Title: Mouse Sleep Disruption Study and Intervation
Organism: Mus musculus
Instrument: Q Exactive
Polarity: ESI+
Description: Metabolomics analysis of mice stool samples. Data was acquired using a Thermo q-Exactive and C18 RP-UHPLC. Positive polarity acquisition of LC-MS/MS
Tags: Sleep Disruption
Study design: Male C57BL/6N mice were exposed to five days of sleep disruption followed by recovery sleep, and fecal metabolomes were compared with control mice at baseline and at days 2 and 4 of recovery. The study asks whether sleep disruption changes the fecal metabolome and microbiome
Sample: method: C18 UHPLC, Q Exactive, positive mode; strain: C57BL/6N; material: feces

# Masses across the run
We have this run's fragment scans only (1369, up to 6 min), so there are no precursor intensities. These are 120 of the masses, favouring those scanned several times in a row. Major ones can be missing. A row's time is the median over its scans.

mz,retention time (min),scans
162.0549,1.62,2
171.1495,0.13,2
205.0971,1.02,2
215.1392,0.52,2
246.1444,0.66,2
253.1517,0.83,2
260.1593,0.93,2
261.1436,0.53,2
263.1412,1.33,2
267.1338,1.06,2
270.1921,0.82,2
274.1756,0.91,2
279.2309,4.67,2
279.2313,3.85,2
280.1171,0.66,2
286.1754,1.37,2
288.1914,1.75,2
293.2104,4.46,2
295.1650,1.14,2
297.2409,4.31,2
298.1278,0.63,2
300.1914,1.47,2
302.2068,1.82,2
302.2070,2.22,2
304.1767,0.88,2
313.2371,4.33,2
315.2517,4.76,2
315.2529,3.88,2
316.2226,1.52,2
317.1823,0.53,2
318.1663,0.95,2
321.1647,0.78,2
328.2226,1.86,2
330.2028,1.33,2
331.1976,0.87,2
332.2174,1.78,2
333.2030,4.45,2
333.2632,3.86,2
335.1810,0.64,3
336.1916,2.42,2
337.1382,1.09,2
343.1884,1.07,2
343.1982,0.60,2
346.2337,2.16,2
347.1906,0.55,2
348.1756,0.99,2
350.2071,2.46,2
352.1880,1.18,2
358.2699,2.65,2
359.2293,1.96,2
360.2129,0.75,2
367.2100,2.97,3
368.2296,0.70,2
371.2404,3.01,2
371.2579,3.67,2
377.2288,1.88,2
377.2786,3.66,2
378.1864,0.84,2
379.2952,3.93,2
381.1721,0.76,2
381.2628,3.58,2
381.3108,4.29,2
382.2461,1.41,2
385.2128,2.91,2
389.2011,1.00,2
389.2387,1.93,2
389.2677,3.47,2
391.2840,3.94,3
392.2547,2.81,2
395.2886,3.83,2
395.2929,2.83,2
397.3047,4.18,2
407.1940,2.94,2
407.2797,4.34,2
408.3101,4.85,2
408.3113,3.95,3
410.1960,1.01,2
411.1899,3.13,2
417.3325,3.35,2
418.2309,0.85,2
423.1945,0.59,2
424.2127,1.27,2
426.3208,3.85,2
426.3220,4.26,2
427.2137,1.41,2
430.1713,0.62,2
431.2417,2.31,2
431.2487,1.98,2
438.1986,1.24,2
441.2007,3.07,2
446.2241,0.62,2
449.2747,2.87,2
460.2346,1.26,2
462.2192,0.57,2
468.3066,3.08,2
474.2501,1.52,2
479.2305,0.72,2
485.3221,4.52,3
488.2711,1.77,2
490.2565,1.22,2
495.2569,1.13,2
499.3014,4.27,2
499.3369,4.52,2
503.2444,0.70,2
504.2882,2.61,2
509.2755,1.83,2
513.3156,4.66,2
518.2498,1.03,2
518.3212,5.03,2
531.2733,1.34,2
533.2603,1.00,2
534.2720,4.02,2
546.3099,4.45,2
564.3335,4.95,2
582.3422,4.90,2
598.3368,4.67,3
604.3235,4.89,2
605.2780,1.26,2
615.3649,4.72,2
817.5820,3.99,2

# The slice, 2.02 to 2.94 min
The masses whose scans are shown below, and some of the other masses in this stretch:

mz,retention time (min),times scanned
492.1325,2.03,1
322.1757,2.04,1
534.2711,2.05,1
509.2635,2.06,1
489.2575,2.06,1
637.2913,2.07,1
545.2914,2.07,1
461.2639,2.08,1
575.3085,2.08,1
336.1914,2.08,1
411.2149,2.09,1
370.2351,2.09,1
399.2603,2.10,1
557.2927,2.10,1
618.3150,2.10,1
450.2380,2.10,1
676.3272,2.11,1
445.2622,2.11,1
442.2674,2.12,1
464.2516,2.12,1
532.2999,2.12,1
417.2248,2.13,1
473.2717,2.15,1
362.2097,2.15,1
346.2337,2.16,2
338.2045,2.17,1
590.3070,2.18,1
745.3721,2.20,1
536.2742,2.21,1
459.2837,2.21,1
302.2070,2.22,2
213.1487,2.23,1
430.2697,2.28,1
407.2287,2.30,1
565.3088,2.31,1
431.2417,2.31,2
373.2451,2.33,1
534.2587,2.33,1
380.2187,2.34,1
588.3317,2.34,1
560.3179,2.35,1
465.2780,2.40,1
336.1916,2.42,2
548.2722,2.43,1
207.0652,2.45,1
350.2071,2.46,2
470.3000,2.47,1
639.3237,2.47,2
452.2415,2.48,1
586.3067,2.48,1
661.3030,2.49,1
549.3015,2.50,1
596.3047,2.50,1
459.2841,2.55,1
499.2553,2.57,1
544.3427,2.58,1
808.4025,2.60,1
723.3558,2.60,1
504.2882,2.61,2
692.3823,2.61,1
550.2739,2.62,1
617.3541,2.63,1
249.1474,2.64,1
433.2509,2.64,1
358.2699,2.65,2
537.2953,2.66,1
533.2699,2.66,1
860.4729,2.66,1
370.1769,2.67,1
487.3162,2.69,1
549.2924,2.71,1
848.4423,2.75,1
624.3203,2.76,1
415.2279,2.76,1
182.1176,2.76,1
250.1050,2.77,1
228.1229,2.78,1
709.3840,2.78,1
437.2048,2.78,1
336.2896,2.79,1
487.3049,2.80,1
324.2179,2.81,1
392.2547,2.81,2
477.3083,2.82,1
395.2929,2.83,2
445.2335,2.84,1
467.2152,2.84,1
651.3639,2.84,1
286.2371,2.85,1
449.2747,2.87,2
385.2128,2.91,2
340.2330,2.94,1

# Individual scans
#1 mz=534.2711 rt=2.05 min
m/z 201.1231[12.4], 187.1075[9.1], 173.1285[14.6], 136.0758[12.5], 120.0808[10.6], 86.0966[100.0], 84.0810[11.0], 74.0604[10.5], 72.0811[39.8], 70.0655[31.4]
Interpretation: Small ions: 86.0966 C5H12N+, 84.0810 C5H10N+, 74.0604 C3H8NO+, 72.0811 C4H10N+, 70.0655 C4H8N+. Often a marker: 86.0966 (leucine or isoleucine immonium), 70.0655 (proline immonium); isomers are possible.

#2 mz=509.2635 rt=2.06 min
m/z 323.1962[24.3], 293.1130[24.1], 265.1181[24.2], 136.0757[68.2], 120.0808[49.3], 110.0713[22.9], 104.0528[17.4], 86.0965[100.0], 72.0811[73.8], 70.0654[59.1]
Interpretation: Ranked ion formulas (unconfirmed): C29H37N2O6+ 0.16. Small ions: 86.0965 C5H12N+, 72.0811 C4H10N+, 70.0654 C4H8N+. Often a marker: 86.0965 (leucine or isoleucine immonium), 70.0654 (proline immonium); isomers are possible.

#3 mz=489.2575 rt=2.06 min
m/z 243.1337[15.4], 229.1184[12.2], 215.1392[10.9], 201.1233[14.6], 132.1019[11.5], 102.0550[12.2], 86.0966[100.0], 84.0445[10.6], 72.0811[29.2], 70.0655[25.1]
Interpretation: C21H37N4O9+; most likely C21H36N4O9 as [M+H]+. No structure assigned. This scan alone may not settle the call.
Fragment ions: 70.0655 C4H8N+ | 72.0811 C4H10N+ | 84.0445 C4H6NO+ | 86.0966 C5H12N+ | 102.0550 C4H8NO2+ | 132.1019 C6H14NO2+ | 201.1233 C9H17N2O3+ | 215.1392 C10H19N2O3+ | 229.1184 C10H17N2O4+ | 243.1337 C11H19N2O4+

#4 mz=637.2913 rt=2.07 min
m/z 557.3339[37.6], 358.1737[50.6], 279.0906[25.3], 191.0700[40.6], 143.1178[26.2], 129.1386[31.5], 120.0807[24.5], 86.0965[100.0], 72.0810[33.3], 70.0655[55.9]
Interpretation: Ranked ion formulas (unconfirmed): C26H45N4O14+ 0.12. Precursor loses SO3 to 557.3339. Small ions: 129.1386 C7H17N2+, 86.0965 C5H12N+, 72.0810 C4H10N+, 70.0655 C4H8N+. Often a marker: 86.0965 (leucine or isoleucine immonium), 70.0655 (proline immonium); isomers are possible.

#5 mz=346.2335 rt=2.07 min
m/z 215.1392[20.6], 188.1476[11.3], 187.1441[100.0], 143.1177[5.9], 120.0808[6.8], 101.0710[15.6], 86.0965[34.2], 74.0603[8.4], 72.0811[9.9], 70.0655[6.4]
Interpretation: C16H32N3O5+; most likely C16H31N3O5 as [M+H]+. No structure assigned. Likely class: Polypeptides.
Fragment ions: 70.0655 C4H8N+ | 72.0811 C4H10N+ | 74.0603 C3H8NO+ | 86.0965 C5H12N+ | 101.0710 C4H9N2O+ | 143.1177 C7H15N2O+ | 187.1441 C9H19N2O2+ | 215.1392 C10H19N2O3+
Chance of each structure for C16H31N3O5 [M+H]+: Thr-Ile-Ile, CCC(C)C(NC(=O)C(NC(=O)C(N)C(C)O)C(C)CC)C(=O)O 0.13 | Thr-Ile-Leu, CCC(C)C(NC(=O)C(N)C(C)O)C(=O)NC(CC(C)C)C(=O)O 0.07 | Thr-Leu-Ile, CCC(C)C(NC(=O)C(CC(C)C)NC(=O)C(N)C(C)O)C(=O)O 0.05 | something else 0.75

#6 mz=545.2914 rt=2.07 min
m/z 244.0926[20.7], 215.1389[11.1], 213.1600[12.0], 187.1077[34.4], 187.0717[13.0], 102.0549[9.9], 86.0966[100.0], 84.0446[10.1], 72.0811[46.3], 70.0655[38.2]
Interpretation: C23H41N6O9+; most likely C23H40N6O9 as [M+H]+. No structure assigned. This scan alone may not settle the call.
Fragment ions: 70.0655 C4H8N+ | 72.0811 C4H10N+ | 84.0446 C4H6NO+ | 86.0966 C5H12N+ | 102.0549 C4H8NO2+ | 187.1077 C8H15N2O3+ | 213.1600 C11H21N2O2+ | 215.1389 C10H19N2O3+ | 244.0926 C9H14N3O5+

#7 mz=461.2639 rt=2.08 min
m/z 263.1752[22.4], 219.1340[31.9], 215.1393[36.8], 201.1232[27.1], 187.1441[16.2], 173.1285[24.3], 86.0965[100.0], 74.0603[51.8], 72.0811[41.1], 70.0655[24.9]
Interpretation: Ranked ion formulas (unconfirmed): C25H37N2O6+ 0.22. Small ions: 86.0965 C5H12N+, 74.0603 C3H8NO+, 72.0811 C4H10N+, 70.0655 C4H8N+. Often a marker: 86.0965 (leucine or isoleucine immonium), 70.0655 (proline immonium); isomers are possible.

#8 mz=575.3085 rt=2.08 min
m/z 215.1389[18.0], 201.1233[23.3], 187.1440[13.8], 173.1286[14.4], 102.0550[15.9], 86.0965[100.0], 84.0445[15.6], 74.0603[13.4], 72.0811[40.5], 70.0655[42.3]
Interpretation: Small ions: 102.0550 C4H8NO2+, 86.0965 C5H12N+, 84.0445 C4H6NO+, 74.0603 C3H8NO+, 72.0811 C4H10N+, 70.0655 C4H8N+. Often a marker: 86.0965 (leucine or isoleucine immonium), 84.0445 (glutamate or glutamine fragment), 70.0655 (proline immonium); isomers are possible.

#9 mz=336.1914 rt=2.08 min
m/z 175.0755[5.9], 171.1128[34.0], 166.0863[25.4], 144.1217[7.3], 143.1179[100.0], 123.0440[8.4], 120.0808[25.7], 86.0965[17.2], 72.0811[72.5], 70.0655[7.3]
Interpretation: [M+H]+ of C17H25N3O4; a weak lead is Ala-Val-Phe, CC(N)C(=O)NC(C(=O)NC(Cc1ccccc1)C(=O)O)C(C)C or something close to it.
Fragment ions: 70.0655 C4H8N+ | 72.0811 C4H10N+ | 86.0965 C5H12N+ | 123.0440 C7H7O2+ | 143.1179 C7H15N2O+ | 166.0863 C9H12NO2+ | 171.1128 C8H15N2O2+ | 175.0755 C11H11O2+
Chance of each structure for C17H25N3O4 [M+H]+: Ala-Val-Phe, CC(N)C(=O)NC(C(=O)NC(Cc1ccccc1)C(=O)O)C(C)C 0.25 | Val-Ala-Phe, CC(NC(=O)C(N)C(C)C)C(=O)NC(Cc1ccccc1)C(=O)O 0.07 | something else 0.68

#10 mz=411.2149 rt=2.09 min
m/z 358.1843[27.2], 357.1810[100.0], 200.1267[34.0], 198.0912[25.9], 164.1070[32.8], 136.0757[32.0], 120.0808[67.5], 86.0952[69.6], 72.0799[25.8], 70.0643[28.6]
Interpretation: Tentative composition C20H31N2O7+. This scan alone may not settle the call.
Fragment ions: 70.0643 C4H8N+ | 72.0799 C4H10N+ | 136.0757 C8H10NO+ | 164.1070 C10H14NO+ | 198.0912 C13H12NO+ | 357.1810 C20H25N2O4+ loss of 3 H2O

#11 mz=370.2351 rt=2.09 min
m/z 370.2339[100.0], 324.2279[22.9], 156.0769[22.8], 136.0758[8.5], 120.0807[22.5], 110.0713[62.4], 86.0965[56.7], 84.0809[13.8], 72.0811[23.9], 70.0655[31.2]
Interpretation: Ranked ion formulas (unconfirmed): C18H32N3O5+ 0.30. Small ions: 86.0965 C5H12N+, 84.0809 C5H10N+, 72.0811 C4H10N+, 70.0655 C4H8N+. Often a marker: 86.0965 (leucine or isoleucine immonium), 84.0809 (lysine or pipecolate immonium), 70.0655 (proline immonium); isomers are possible.

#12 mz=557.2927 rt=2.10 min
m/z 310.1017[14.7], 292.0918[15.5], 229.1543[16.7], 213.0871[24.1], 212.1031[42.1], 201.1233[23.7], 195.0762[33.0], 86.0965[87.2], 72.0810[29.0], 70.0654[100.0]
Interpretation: C24H41N6O9+; most likely C24H40N6O9 as [M+H]+. No structure assigned.
Fragment ions: 70.0654 C4H8N+ | 72.0810 C4H10N+ | 86.0965 C5H12N+ | 195.0762 C9H11N2O3+ | 201.1233 C9H17N2O3+ | 212.1031 C9H14N3O3+ | 229.1543 C11H21N2O3+ | 292.0918 C13H14N3O5+

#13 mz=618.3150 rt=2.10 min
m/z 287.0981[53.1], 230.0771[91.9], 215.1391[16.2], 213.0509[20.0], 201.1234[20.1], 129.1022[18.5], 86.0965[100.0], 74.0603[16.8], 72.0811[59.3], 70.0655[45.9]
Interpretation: Small ions: 86.0965 C5H12N+, 74.0603 C3H8NO+, 72.0811 C4H10N+, 70.0655 C4H8N+. Often a marker: 70.0655 (proline immonium); isomers are possible.

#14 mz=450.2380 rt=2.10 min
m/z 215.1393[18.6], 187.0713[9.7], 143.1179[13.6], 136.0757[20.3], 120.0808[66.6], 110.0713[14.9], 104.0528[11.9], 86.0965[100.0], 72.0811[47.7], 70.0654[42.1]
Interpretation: Ranked ion formulas (unconfirmed): C26H32N3O4+ 0.36. Small ions: 86.0965 C5H12N+, 72.0811 C4H10N+, 70.0654 C4H8N+. Often a marker: 86.0965 (leucine or isoleucine immonium), 70.0654 (proline immonium); isomers are possible.

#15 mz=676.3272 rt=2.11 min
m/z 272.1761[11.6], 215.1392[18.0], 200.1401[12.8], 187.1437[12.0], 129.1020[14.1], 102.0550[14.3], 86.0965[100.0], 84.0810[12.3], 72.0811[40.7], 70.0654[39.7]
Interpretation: Small ions: 102.0550 C4H8NO2+, 86.0965 C5H12N+, 84.0810 C5H10N+, 72.0811 C4H10N+, 70.0654 C4H8N+. Often a marker: 86.0965 (leucine or isoleucine immonium), 70.0654 (proline immonium); isomers are possible.

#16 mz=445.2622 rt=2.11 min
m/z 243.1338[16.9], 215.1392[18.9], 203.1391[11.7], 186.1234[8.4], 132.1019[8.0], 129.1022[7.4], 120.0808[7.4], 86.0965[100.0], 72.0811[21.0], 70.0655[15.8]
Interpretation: Tentative composition C20H37N4O7+. This scan alone may not settle the call.
Fragment ions: 70.0655 C4H8N+ | 72.0811 C4H10N+ | 86.0965 C5H12N+ | 132.1019 C6H14NO2+ | 186.1234 C8H16N3O2+ | 203.1391 C9H19N2O3+ | 215.1392 C10H19N2O3+ | 243.1338 C11H19N2O4+

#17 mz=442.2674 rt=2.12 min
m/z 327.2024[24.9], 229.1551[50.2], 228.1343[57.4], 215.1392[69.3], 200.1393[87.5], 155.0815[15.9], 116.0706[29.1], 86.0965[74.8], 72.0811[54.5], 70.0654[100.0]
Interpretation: C20H36N5O6+; most likely C20H35N5O6 as [M+H]+. No structure assigned.
Fragment ions: 70.0654 C4H8N+ | 72.0811 C4H10N+ | 86.0965 C5H12N+ | 116.0706 C5H10NO2+ | 155.0815 C7H11N2O2+ | 200.1393 C9H18N3O2+ | 215.1392 C10H19N2O3+ | 228.1343 C10H18N3O3+ | 229.1551 C11H21N2O3+ | 327.2024 C15H27N4O4+
Chance of each structure for C20H35N5O6 [M+H]+: CCC(C)C(NC(=O)C(N)CC(N)=O)C(=O)NC(C(=O)N1CCCC1C(=O)O)C(C)C (in silico) 0.10 | CC(C)CC(NC(=O)C(N)CC(N)=O)C(=O)NC(C(=O)N1CCCC1C(=O)O)C(C)C (in silico) 0.03 | something else 0.87

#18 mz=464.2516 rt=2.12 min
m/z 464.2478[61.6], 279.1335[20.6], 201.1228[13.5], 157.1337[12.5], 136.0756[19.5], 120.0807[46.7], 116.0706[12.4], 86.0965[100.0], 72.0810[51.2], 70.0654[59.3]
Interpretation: Elutes with scan 17, and together they fit one molecule, C20H35N5O6, as [M+H]+ there and [M+Na]+ here. Without that clue: Small ions: 116.0706 C5H10NO2+, 86.0965 C5H12N+, 72.0810 C4H10N+, 70.0654 C4H8N+. Often a marker: 86.0965 (leucine or isoleucine immonium), 70.0654 (proline immonium); isomers are possible.

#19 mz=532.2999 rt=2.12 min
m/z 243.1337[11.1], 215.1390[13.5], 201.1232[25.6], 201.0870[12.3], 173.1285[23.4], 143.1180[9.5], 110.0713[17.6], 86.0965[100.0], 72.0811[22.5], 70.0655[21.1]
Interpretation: C23H42N5O9+; most likely C23H41N5O9 as [M+H]+. No structure assigned. This scan alone may not settle the call.
Fragment ions: 70.0655 C4H8N+ | 72.0811 C4H10N+ | 86.0965 C5H12N+ | 110.0713 C5H8N3+ | 143.1180 C7H15N2O+ | 173.1285 C8H17N2O2+ | 201.0870 C8H13N2O4+ | 201.1232 C9H17N2O3+ | 215.1390 C10H19N2O3+ | 243.1337 C11H19N2O4+

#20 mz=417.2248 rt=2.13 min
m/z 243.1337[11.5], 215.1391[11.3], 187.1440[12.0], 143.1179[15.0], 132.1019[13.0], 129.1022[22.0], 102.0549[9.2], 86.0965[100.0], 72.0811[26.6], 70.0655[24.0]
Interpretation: Small ions: 102.0549 C4H8NO2+, 86.0965 C5H12N+, 72.0811 C4H10N+, 70.0655 C4H8N+. Often a marker: 86.0965 (leucine or isoleucine immonium), 70.0655 (proline immonium); isomers are possible.

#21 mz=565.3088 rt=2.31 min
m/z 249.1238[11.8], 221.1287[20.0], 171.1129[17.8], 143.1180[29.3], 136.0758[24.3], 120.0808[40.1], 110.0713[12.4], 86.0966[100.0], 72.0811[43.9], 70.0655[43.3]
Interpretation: Small ions: 86.0966 C5H12N+, 72.0811 C4H10N+, 70.0655 C4H8N+. Often a marker: 86.0966 (leucine or isoleucine immonium), 70.0655 (proline immonium); isomers are possible.

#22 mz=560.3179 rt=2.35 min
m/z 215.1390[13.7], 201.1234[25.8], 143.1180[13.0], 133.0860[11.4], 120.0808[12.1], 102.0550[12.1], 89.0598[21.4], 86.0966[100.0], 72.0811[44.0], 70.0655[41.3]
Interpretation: Small ions: 102.0550 C4H8NO2+, 89.0598 C4H9O2+, 86.0966 C5H12N+, 72.0811 C4H10N+, 70.0655 C4H8N+. Often a marker: 89.0598 (polyethylene glycol unit), 86.0966 (leucine or isoleucine immonium), 70.0655 (proline immonium); isomers are possible.

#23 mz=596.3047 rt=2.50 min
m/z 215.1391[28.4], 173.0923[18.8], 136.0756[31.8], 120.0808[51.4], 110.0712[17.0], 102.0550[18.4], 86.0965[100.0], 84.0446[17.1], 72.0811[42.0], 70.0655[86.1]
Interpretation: Small ions: 102.0550 C4H8NO2+, 86.0965 C5H12N+, 84.0446 C4H6NO+, 72.0811 C4H10N+, 70.0655 C4H8N+. Often a marker: 86.0965 (leucine or isoleucine immonium), 84.0446 (glutamate or glutamine fragment), 70.0655 (proline immonium); isomers are possible.

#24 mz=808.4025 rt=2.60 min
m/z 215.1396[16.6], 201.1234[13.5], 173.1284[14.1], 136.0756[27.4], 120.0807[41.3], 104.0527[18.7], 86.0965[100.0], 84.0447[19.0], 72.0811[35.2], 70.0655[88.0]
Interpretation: Tentative composition C37H58N7O13+. This scan alone may not settle the call.
Fragment ions: 70.0655 C4H8N+ | 72.0811 C4H10N+ | 84.0447 C4H6NO+ | 86.0965 C5H12N+ | 136.0756 C8H10NO+ | 173.1284 C8H17N2O2+ | 201.1234 C9H17N2O3+ | 215.1396 C10H19N2O3+

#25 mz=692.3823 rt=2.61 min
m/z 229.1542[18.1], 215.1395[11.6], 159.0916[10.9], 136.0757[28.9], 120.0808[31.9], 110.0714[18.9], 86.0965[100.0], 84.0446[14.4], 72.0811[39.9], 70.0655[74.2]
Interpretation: Small ions: 159.0916 C10H11N2+, 86.0965 C5H12N+, 84.0446 C4H6NO+, 72.0811 C4H10N+, 70.0655 C4H8N+. Often a marker: 86.0965 (leucine or isoleucine immonium), 70.0655 (proline immonium); isomers are possible.

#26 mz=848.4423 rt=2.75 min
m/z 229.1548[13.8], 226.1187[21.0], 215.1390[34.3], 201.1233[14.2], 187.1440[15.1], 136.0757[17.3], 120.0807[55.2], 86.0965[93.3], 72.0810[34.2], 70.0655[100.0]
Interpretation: Small ions: 86.0965 C5H12N+, 72.0810 C4H10N+, 70.0655 C4H8N+. Often a marker: 86.0965 (leucine or isoleucine immonium), 70.0655 (proline immonium); isomers are possible.

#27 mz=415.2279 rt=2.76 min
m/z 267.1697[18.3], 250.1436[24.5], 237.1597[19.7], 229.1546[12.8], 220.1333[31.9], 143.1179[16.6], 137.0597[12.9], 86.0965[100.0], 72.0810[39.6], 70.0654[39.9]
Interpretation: Small ions: 86.0965 C5H12N+, 72.0810 C4H10N+, 70.0654 C4H8N+. Often a marker: 86.0965 (leucine or isoleucine immonium), 70.0654 (proline immonium); isomers are possible.

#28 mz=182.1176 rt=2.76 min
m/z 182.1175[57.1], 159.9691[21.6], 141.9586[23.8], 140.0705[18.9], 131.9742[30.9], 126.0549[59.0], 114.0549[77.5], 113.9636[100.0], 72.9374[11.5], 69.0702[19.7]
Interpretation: C10H16NO2+; most likely C10H15NO2 as [M+H]+. No structure assigned.
Fragment ions: 69.0702 C5H9+ | 114.0549 C5H8NO2+ loss of C5H8 | 126.0549 C6H8NO2+ loss of C4H8 | 140.0705 C7H10NO2+ loss of C3H6 | 182.1175 C10H16NO2+ precursor

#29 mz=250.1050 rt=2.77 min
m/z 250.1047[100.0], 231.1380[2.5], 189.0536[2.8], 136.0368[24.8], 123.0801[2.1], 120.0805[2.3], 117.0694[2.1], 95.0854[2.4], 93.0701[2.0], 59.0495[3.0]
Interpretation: C11H17NNaO4+; most likely C11H17NO4 as [M+Na]+. No structure assigned.
Fragment ions: 59.0495 C3H7O+ | 93.0701 C7H9+ | 95.0854 C7H11+ | 117.0694 C9H9+ | 123.0801 C8H11O+ | 136.0368 C5H7NNaO2+ | 250.1047 C11H17NNaO4+ precursor

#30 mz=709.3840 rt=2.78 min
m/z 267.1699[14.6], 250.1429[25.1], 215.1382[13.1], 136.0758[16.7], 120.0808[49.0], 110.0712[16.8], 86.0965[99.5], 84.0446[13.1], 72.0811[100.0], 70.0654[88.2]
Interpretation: Small ions: 86.0965 C5H12N+, 84.0446 C4H6NO+, 72.0811 C4H10N+, 70.0654 C4H8N+. Often a marker: 86.0965 (leucine or isoleucine immonium), 70.0654 (proline immonium); isomers are possible.

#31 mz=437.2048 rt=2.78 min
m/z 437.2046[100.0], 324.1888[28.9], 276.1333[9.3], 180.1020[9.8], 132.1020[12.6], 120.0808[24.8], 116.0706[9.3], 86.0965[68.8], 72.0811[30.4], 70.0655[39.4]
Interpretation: C23H30N2NaO5+; most likely C23H30N2O5 as [M+Na]+. No structure assigned. Another ion of the same compound would help confirm this.
Fragment ions: 70.0655 C4H8N+ | 72.0811 C4H10N+ | 86.0965 C5H12N+ | 116.0706 C5H10NO2+ | 132.1020 C6H14NO2+ | 180.1020 C10H14NO2+ | 276.1333 C14H21NaO4+• | 437.2046 C23H30N2NaO5+ precursor

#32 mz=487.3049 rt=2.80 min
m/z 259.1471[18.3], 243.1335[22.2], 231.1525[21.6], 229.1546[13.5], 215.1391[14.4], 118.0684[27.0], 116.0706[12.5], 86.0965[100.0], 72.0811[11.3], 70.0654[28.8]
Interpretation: Small ions: 116.0706 C5H10NO2+, 86.0965 C5H12N+, 72.0811 C4H10N+, 70.0654 C4H8N+. Often a marker: 86.0965 (leucine or isoleucine immonium), 70.0654 (proline immonium); isomers are possible.

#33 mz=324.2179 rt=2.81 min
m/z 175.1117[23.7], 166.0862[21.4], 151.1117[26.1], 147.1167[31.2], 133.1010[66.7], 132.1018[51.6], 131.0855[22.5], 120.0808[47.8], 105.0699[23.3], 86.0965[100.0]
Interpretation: [M+H]+ of C18H29NO4; probably JA-L-Ile, CCC=CCC1C(=O)CCC1CC(=O)NC(C(=O)O)C(C)CC or a near isomer.
Fragment ions: 86.0965 C5H12N+ | 105.0699 C8H9+ | 131.0855 C10H11+ | 132.1018 C6H14NO2+ | 133.1010 C10H13+ | 147.1167 C11H15+ | 151.1117 C10H15O+ | 166.0862 C9H12NO2+ | 175.1117 C12H15O+

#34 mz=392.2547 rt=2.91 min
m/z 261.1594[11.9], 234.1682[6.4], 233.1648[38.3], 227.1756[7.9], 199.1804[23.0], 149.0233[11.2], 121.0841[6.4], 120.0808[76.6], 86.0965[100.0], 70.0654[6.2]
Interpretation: C21H34N3O4+; most likely C21H33N3O4 as [M+H]+. No structure assigned.
Fragment ions: 70.0654 C4H8N+ | 86.0965 C5H12N+ | 149.0233 C8H5O3+ | 199.1804 C11H23N2O+ | 227.1756 C12H23N2O2+ | 233.1648 C14H21N2O+ | 261.1594 C15H21N2O2+
Chance of each structure for C21H33N3O4 [M+H]+: Leu-Leu-Phe, CC(C)CC(N)C(=O)NC(CC(C)C)C(=O)NC(Cc1ccccc1)C(=O)O 0.14 | Ile-Leu-Phe, CCC(C)C(N)C(=O)NC(CC(C)C)C(=O)NC(Cc1ccccc1)C(=O)O 0.05 | Ile-Ile-Phe, CCC(C)C(N)C(=O)NC(C(=O)NC(Cc1ccccc1)C(=O)O)C(C)CC 0.04 | Leu-Ile-Phe, CCC(C)C(NC(=O)C(N)CC(C)C)C(=O)NC(Cc1ccccc1)C(=O)O 0.03 | something else 0.74

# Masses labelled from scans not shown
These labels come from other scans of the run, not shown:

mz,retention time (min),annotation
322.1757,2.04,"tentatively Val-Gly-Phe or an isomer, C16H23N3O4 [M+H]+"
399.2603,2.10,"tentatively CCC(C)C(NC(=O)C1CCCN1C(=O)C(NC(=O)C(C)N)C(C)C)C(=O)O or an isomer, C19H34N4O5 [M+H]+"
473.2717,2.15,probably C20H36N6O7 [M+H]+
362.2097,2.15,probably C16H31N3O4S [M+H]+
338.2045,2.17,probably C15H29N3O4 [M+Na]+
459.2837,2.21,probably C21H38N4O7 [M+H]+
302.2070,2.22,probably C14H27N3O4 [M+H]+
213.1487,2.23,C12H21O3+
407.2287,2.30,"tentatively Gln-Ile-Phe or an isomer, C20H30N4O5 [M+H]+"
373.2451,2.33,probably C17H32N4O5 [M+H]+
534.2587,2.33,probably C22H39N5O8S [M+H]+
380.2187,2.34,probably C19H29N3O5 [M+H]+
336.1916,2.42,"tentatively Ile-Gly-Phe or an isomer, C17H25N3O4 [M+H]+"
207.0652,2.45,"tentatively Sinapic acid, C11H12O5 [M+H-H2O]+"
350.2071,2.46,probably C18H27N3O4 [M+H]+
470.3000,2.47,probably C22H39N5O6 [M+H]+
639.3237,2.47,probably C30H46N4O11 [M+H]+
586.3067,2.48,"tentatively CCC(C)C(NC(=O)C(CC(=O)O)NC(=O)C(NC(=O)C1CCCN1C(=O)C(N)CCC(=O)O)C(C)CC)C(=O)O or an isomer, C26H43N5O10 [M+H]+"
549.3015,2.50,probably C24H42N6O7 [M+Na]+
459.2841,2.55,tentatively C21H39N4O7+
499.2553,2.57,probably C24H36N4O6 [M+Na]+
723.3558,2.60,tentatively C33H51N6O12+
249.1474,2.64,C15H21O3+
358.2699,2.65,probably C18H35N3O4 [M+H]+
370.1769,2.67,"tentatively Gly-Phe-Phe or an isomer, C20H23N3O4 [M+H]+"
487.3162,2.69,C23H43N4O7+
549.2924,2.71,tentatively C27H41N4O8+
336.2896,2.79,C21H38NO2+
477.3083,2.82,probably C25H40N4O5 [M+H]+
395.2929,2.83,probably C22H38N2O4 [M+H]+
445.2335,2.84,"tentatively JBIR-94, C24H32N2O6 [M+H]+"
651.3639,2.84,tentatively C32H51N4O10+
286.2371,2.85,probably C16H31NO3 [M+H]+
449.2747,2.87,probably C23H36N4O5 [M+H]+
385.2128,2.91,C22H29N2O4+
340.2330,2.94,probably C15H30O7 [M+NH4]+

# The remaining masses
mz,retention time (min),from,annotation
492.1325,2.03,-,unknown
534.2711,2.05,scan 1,unknown
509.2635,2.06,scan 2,unknown
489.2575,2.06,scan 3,probably C21H36N4O9 [M+H]+
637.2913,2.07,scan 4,unknown
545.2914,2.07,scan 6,probably C23H40N6O9 [M+H]+
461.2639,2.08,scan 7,unknown
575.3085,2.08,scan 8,unknown
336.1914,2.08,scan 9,"tentatively Ala-Val-Phe or an isomer, C17H25N3O4 [M+H]+"
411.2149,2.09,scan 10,tentatively C20H31N2O7+
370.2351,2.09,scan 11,unknown
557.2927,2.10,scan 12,probably C24H40N6O9 [M+H]+
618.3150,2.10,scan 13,unknown
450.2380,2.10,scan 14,unknown
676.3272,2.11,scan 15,unknown
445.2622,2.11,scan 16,tentatively C20H37N4O7+
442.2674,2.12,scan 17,probably C20H35N5O6 [M+H]+
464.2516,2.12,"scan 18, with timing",probably [M+Na]+ of the molecule that gives 442.2674 (C20H35N5O6)
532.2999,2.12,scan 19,probably C23H41N5O9 [M+H]+
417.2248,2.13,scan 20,unknown
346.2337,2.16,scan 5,probably C16H31N3O5 [M+H]+
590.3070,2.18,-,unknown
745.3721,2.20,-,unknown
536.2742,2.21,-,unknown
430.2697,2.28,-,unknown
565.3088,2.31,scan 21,unknown
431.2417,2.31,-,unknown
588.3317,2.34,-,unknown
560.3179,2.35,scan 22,unknown
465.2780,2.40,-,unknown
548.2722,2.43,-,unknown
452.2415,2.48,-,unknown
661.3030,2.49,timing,probably [M+Na]+ of the molecule that gives 639.3237 (C30H46N4O11)
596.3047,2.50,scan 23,unknown
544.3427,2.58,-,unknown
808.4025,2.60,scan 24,tentatively C37H58N7O13+
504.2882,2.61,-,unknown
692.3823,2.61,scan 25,unknown
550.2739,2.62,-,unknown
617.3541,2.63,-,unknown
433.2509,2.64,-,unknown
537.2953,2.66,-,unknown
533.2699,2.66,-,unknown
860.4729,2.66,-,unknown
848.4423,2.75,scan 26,unknown
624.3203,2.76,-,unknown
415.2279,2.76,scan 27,unknown
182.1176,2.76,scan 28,probably C10H15NO2 [M+H]+
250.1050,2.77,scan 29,probably C11H17NO4 [M+Na]+
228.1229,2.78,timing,probably [M+H]+ of the molecule that gives 250.1050 (C11H17NO4)
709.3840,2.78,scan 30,unknown
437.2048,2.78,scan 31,probably C23H30N2O5 [M+Na]+
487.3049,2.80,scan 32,unknown
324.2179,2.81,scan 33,"likely JA-L-Ile or an isomer, C18H29NO4 [M+H]+"
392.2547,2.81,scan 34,probably C21H33N3O4 [M+H]+
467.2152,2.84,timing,probably [M+Na]+ of the molecule that gives 445.2335 (tentatively JBIR-94)

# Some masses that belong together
- At 2.12 min, 2 masses probably come from one molecule, C20H35N5O6: 442.2674 [M+H]+ and 464.2516 [M+Na]+.
- At 2.47 min, 2 masses probably come from one molecule, C30H46N4O11: 639.3237 [M+H]+ and 661.3030 [M+Na]+.
- At 2.77 min, 2 masses probably come from one molecule, C11H17NO4: 250.1050 [M+Na]+ and 228.1229 [M+H]+.
- At 2.84 min, 2 masses probably come from one molecule, tentatively JBIR-94 (C24H32N2O6): 445.2335 [M+H]+ and 467.2152 [M+Na]+.